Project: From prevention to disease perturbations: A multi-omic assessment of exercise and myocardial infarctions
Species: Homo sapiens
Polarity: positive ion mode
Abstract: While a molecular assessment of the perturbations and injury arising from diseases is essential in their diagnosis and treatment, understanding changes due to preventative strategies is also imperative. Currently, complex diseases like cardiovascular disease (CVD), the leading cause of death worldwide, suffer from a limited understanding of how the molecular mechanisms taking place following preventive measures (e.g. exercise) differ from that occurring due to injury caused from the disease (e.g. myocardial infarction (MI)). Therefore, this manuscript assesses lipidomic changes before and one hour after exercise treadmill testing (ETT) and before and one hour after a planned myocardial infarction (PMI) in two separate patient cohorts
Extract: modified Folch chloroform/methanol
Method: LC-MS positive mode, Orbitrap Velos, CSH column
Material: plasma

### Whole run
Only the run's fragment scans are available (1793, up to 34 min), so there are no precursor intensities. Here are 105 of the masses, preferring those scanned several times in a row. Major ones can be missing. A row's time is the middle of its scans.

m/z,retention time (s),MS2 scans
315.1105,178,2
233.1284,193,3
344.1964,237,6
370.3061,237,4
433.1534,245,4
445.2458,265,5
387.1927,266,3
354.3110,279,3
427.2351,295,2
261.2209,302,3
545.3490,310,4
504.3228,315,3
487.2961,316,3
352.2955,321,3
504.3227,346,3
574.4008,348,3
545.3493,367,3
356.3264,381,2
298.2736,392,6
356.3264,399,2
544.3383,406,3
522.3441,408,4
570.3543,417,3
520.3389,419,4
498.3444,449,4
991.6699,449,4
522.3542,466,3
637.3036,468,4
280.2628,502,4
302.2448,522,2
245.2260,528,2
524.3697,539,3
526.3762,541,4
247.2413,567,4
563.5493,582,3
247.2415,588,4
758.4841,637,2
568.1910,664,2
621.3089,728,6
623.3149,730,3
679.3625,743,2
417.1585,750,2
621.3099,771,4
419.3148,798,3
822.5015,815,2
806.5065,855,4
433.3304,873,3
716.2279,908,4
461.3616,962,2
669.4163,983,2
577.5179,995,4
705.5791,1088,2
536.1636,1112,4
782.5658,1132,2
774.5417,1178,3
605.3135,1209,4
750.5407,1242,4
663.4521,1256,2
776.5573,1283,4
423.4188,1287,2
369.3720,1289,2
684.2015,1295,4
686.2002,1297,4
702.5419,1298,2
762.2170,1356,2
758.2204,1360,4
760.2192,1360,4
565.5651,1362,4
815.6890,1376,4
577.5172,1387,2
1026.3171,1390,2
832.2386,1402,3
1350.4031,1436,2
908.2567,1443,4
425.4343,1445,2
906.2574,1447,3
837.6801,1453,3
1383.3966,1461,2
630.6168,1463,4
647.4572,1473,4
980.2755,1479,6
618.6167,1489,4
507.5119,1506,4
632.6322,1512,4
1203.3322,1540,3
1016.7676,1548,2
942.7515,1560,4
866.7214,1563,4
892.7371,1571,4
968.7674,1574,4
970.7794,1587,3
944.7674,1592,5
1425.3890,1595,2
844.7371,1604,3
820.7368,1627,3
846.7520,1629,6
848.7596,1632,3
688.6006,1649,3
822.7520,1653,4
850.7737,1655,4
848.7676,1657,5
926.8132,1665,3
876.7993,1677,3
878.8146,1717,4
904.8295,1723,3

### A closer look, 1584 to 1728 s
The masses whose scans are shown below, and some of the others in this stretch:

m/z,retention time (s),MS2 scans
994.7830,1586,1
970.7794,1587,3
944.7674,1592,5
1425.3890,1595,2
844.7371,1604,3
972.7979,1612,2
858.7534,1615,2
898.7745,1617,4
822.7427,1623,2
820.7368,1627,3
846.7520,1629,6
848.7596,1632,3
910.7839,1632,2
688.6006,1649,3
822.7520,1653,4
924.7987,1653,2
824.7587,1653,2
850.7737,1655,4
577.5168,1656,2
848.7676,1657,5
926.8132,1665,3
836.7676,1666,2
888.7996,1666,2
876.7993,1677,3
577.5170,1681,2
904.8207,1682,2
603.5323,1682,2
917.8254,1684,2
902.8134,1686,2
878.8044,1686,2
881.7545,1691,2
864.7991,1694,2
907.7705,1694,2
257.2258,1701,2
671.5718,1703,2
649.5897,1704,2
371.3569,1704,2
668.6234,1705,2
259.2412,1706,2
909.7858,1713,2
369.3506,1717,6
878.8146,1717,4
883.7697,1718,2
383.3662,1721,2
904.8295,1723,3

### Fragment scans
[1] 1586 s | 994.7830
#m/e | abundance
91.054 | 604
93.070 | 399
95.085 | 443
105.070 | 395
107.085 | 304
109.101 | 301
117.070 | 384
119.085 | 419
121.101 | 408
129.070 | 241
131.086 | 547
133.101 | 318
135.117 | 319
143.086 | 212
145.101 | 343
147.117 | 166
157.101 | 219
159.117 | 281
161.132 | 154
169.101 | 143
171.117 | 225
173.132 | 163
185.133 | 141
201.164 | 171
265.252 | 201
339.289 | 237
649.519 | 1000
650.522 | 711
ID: Level 3: TG 62:13 | C65H100O6 | [M+NH4]+. Sum composition; the individual chains are not resolved.
Assigned peaks: m/z 91.054 C7H7+; m/z 93.070 C7H9+; m/z 95.085 C7H11+; m/z 105.070 C8H9+; m/z 107.085 C8H11+; m/z 109.101 C8H13+; m/z 117.070 C9H9+; m/z 119.085 C9H11+; m/z 121.101 C9H13+; m/z 129.070 C10H9+; m/z 131.086 C10H11+; m/z 133.101 C10H13+; m/z 135.117 C10H15+; m/z 143.086 C11H11+; m/z 145.101 C11H13+; m/z 147.117 C11H15+; m/z 157.101 C12H13+; m/z 159.117 C12H15+; m/z 161.132 C12H17+; m/z 169.101 C13H13+; m/z 171.117 C13H15+; m/z 173.132 C13H17+; m/z 185.133 C14H17+; m/z 201.164 C15H21+; m/z 265.252 C18H33O+; m/z 339.289 C21H39O3+; m/z 649.519 C43H69O4+

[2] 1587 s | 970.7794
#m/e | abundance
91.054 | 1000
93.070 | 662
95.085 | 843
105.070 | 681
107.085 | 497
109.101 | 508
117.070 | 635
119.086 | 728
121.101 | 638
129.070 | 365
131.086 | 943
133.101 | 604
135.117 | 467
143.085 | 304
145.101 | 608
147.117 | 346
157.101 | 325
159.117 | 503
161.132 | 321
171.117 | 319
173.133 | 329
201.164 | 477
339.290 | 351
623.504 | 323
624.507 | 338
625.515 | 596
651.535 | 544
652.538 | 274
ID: Tentative composition C63H104NO6+.
Assigned peaks: m/z 91.054 C7H7+; m/z 93.070 C7H9+; m/z 95.085 C7H11+; m/z 105.070 C8H9+; m/z 107.085 C8H11+; m/z 109.101 C8H13+; m/z 117.070 C9H9+; m/z 119.086 C9H11+; m/z 121.101 C9H13+; m/z 129.070 C10H9+; m/z 131.086 C10H11+; m/z 133.101 C10H13+; m/z 135.117 C10H15+; m/z 143.085 C11H11+; m/z 145.101 C11H13+; m/z 147.117 C11H15+; m/z 157.101 C12H13+; m/z 159.117 C12H15+; m/z 161.132 C12H17+; m/z 171.117 C13H15+; m/z 173.133 C13H17+; m/z 201.164 C15H21+; m/z 339.290 C21H39O3+; m/z 623.504 C41H67O4+; m/z 651.535 C43H71O4+

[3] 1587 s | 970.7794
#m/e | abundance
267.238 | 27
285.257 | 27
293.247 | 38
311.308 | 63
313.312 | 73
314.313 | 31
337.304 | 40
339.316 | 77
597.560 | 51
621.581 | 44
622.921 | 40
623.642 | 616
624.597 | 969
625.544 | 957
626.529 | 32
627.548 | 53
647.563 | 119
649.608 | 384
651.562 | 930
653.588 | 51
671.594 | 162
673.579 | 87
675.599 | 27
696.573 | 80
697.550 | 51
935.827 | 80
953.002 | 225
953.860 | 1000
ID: The ion is C63H104NO6+. This scan alone may not settle the call.

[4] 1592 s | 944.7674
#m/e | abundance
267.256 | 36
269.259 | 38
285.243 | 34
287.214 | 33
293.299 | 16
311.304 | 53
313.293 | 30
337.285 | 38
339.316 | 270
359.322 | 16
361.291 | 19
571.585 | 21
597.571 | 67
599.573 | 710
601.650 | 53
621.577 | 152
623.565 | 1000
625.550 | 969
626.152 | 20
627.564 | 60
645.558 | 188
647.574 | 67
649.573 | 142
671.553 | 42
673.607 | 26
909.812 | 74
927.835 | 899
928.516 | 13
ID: Tentative composition C61H102NO6+. This scan alone may not settle the call.

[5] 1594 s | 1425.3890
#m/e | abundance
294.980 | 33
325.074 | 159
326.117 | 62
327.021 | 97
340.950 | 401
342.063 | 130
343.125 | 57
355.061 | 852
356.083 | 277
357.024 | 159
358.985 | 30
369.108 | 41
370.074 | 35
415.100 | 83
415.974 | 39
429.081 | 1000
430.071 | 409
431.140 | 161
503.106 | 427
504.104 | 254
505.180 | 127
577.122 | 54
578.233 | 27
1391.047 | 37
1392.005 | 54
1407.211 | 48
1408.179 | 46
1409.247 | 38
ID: Reads as siloxane background ion. This scan alone may not settle the call.

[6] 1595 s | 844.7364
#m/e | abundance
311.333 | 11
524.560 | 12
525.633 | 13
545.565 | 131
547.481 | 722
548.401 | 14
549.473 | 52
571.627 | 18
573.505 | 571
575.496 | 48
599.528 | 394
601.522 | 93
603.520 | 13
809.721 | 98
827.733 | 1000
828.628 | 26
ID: The ion is C53H98NO6+. Class: Glycerolipids.
Assigned peaks: m/z 545.565 C38H73O+; m/z 599.528 C39H69NO3+•; m/z 827.733 C53H97NO5+•

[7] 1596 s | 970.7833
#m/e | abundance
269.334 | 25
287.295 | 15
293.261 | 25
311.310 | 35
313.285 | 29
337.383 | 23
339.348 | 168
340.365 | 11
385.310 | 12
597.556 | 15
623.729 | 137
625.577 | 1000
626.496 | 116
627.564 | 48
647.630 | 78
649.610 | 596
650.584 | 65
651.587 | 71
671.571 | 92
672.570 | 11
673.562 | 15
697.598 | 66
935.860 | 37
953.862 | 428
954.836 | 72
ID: Tentative composition C63H104NO6+.

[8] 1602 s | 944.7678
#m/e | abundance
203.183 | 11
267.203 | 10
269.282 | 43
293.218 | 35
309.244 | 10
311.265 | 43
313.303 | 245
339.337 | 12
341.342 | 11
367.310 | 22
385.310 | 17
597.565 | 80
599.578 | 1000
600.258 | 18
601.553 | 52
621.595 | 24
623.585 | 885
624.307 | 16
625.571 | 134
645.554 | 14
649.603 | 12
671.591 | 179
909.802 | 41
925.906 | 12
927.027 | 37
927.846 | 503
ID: Tentative composition C61H102NO6+. This scan alone may not settle the call.
Assigned peaks: m/z 599.578 C41H75O2+; m/z 625.571 C46H73+

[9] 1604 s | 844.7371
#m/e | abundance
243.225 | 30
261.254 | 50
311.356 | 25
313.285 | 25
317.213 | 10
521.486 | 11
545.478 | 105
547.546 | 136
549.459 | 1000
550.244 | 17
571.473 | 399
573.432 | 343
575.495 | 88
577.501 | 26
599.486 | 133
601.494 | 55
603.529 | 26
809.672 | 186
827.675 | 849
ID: The ion is C53H98NO6+. Some main peaks are unassigned, so the spectrum may be mixed.

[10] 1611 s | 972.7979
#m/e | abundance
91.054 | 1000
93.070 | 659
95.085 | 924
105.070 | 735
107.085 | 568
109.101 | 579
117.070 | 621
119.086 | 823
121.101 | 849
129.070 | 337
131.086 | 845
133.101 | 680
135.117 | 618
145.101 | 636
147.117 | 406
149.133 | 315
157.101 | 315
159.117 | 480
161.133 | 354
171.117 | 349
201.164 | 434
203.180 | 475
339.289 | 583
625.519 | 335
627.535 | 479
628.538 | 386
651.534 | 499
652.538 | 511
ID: [M+NH4]+ of TG 60:10, C63H102O6 (rule-based lipid annotation).
Assigned peaks: m/z 91.054 C7H7+; m/z 93.070 C7H9+; m/z 95.085 C7H11+; m/z 105.070 C8H9+; m/z 107.085 C8H11+; m/z 109.101 C8H13+; m/z 117.070 C9H9+; m/z 119.086 C9H11+; m/z 121.101 C9H13+; m/z 129.070 C10H9+; m/z 131.086 C10H11+; m/z 133.101 C10H13+; m/z 135.117 C10H15+; m/z 145.101 C11H13+; m/z 147.117 C11H15+; m/z 149.133 C11H17+; m/z 157.101 C12H13+; m/z 159.117 C12H15+; m/z 161.133 C12H17+; m/z 171.117 C13H15+; m/z 201.164 C15H21+; m/z 203.180 C15H23+; m/z 339.289 C21H39O3+; m/z 625.519 C41H69O4+; m/z 627.535 C41H71O4+; m/z 651.534 C43H71O4+

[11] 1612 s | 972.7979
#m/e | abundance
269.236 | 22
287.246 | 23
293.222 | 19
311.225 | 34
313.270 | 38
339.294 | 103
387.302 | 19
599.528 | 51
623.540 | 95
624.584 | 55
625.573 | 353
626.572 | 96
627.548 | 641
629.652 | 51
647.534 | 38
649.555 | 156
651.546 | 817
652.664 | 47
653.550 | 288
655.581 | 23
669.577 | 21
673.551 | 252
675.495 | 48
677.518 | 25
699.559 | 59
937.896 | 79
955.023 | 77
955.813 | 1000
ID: Tentative composition C63H106NO6+.

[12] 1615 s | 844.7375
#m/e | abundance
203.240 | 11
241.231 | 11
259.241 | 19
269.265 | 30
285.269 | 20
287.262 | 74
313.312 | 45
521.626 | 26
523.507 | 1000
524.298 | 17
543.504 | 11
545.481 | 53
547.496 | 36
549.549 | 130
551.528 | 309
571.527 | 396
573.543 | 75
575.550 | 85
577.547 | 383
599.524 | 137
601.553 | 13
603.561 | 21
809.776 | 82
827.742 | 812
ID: Tentative composition C53H98NO6+.

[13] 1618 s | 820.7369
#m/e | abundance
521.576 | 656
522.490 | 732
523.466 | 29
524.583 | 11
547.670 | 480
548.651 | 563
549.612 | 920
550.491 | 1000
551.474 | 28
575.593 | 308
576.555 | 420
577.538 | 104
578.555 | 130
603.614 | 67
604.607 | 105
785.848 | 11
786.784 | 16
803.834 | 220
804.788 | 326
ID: Tentative composition C51H98NO6+.

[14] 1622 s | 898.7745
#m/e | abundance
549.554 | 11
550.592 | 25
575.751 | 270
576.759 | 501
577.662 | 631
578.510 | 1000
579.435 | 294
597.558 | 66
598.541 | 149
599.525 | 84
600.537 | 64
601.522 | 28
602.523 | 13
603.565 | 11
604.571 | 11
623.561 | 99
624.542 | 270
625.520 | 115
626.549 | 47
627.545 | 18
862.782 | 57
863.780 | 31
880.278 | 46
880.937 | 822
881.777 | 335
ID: Tentative composition C57H102NO6+. What was isolated is the M+2 isotope of that ion.

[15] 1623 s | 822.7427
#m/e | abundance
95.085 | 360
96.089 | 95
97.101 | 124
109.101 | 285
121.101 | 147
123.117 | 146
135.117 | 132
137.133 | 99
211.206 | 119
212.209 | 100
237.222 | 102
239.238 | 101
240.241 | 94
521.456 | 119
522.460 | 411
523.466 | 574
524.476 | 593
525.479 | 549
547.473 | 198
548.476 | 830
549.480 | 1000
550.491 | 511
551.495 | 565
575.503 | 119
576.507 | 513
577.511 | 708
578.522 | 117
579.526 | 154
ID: The ion is C51H98NO6+. What was isolated is the M+2 isotope of that ion.

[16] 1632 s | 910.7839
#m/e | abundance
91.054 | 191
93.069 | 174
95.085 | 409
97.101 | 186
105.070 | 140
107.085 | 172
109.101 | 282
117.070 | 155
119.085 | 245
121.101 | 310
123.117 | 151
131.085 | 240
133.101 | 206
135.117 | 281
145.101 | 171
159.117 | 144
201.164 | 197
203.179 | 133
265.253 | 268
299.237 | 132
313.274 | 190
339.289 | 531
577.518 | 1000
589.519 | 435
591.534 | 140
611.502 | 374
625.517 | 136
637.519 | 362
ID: Level 3: TG 55:6 | C58H100O6 | [M+NH4]+.
Assigned peaks: m/z 91.054 C7H7+; m/z 93.069 C7H9+; m/z 95.085 C7H11+; m/z 97.101 C7H13+; m/z 105.070 C8H9+; m/z 107.085 C8H11+; m/z 109.101 C8H13+; m/z 117.070 C9H9+; m/z 119.085 C9H11+; m/z 121.101 C9H13+; m/z 123.117 C9H15+; m/z 131.085 C10H11+; m/z 133.101 C10H13+; m/z 135.117 C10H15+; m/z 145.101 C11H13+; m/z 159.117 C12H15+; m/z 201.164 C15H21+; m/z 203.179 C15H23+; m/z 265.253 C18H33O+; m/z 299.237 C21H31O+; m/z 313.274 C19H37O3+; m/z 339.289 C21H39O3+; m/z 577.518 C37H69O4+; m/z 589.519 C38H69O4+; m/z 591.534 C38H71O4+; m/z 611.502 C40H67O4+; m/z 637.519 C42H69O4+

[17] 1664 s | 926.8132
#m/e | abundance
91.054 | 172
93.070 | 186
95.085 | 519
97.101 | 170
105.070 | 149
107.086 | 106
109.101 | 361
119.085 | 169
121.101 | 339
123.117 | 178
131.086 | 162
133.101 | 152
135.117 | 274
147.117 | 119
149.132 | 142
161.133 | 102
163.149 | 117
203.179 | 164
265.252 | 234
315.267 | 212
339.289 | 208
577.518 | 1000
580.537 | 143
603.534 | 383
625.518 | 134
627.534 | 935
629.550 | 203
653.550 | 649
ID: Lipid: TG 56:5 (C59H104O6, [M+NH4]+).
Assigned peaks: m/z 91.054 C7H7+; m/z 93.070 C7H9+; m/z 95.085 C7H11+; m/z 97.101 C7H13+; m/z 105.070 C8H9+; m/z 107.086 C8H11+; m/z 109.101 C8H13+; m/z 119.085 C9H11+; m/z 121.101 C9H13+; m/z 123.117 C9H15+; m/z 131.086 C10H11+; m/z 133.101 C10H13+; m/z 135.117 C10H15+; m/z 147.117 C11H15+; m/z 149.132 C11H17+; m/z 161.133 C12H17+; m/z 163.149 C12H19+; m/z 203.179 C15H23+; m/z 265.252 C18H33O+; m/z 339.289 C21H39O3+; m/z 577.518 C37H69O4+; m/z 603.534 C39H71O4+; m/z 625.518 C41H69O4+; m/z 627.534 C41H71O4+; m/z 629.550 C41H73O4+; m/z 653.550 C43H73O4+

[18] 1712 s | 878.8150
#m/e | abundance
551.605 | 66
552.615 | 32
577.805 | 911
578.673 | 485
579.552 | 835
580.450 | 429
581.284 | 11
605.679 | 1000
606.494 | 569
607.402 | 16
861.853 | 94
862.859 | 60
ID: Tentative composition C55H108NO6+.

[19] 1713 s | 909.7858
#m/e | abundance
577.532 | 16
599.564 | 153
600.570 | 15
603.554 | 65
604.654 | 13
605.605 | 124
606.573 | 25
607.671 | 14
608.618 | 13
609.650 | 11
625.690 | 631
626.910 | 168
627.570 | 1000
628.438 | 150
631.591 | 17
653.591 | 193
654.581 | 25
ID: The ion is C57H106NaO6+. This scan alone may not settle the call.

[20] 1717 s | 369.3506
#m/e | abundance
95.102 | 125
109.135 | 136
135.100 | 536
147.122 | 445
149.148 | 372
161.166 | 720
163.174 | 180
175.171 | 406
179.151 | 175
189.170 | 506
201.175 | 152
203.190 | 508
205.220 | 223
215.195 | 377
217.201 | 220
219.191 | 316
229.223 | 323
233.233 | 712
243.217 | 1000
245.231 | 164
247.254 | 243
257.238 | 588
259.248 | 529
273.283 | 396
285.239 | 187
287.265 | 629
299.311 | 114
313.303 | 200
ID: Tentative composition C27H45+. This scan alone may not settle the call. Some main peaks are unassigned, so the spectrum may be mixed.

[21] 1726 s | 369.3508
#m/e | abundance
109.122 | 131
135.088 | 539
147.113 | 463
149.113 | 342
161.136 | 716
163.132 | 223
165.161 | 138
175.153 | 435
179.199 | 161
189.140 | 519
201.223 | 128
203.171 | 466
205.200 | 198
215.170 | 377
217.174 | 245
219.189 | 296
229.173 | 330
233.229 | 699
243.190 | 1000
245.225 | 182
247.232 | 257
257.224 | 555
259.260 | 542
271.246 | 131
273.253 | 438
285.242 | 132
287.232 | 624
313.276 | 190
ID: Tentative composition C27H45+. This scan alone may not settle the call. Some main peaks are unassigned, so the spectrum may be mixed.

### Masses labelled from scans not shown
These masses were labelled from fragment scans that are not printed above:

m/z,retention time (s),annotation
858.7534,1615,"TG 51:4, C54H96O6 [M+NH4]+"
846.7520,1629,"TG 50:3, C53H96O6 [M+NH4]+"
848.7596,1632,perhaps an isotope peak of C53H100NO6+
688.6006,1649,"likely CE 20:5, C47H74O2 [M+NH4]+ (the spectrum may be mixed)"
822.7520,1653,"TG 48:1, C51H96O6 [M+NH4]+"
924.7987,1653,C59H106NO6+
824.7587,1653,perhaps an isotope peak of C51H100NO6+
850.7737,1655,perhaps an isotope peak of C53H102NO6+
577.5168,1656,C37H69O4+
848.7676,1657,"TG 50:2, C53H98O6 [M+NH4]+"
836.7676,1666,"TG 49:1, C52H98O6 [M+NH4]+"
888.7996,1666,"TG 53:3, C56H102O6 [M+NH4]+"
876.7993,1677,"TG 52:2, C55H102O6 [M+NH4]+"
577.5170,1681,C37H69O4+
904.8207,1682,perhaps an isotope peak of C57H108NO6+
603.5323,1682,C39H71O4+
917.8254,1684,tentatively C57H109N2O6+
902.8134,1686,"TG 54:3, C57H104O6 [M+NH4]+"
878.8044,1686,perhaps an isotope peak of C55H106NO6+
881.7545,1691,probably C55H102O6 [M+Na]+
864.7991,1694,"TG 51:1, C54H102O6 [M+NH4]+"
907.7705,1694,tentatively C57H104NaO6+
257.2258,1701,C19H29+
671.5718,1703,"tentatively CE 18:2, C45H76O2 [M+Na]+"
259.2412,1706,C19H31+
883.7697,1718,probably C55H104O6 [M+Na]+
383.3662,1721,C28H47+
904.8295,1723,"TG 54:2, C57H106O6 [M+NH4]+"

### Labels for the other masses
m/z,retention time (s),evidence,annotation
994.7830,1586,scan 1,"TG 62:13, C65H100O6 [M+NH4]+"
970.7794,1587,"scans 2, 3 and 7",tentatively C63H104NO6+
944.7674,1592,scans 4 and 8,tentatively C61H102NO6+
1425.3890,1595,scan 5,probably a siloxane background ion
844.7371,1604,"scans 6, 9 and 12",C53H98NO6+
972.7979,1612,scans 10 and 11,"TG 60:10, C63H102O6 [M+NH4]+"
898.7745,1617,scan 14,perhaps an isotope peak of C57H102NO6+
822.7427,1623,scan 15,perhaps an isotope peak of C51H98NO6+
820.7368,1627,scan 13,tentatively C51H98NO6+
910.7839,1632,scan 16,"TG 55:6, C58H100O6 [M+NH4]+"
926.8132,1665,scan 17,"TG 56:5, C59H104O6 [M+NH4]+"
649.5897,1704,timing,probably [M+H]+ of the molecule that gives 671.5718 (tentatively CE 18:2)
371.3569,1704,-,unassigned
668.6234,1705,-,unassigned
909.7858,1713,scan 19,probably C57H106NaO6+
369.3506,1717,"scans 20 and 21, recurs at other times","tentatively C27H45+ (the spectrum may be mixed) (perhaps background, or a peak's tail)"
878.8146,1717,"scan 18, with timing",probably [M+NH4]+ of the molecule that gives 883.7697 (C55H104O6)

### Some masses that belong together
- At 1703 s, 2 masses probably come from one molecule, tentatively CE 18:2 (C45H76O2): 671.5718 [M+Na]+ and 649.5897 [M+H]+.
- At 1718 s, 2 masses probably come from one molecule, C55H104O6: 883.7697 [M+Na]+ and 878.8146 [M+NH4]+.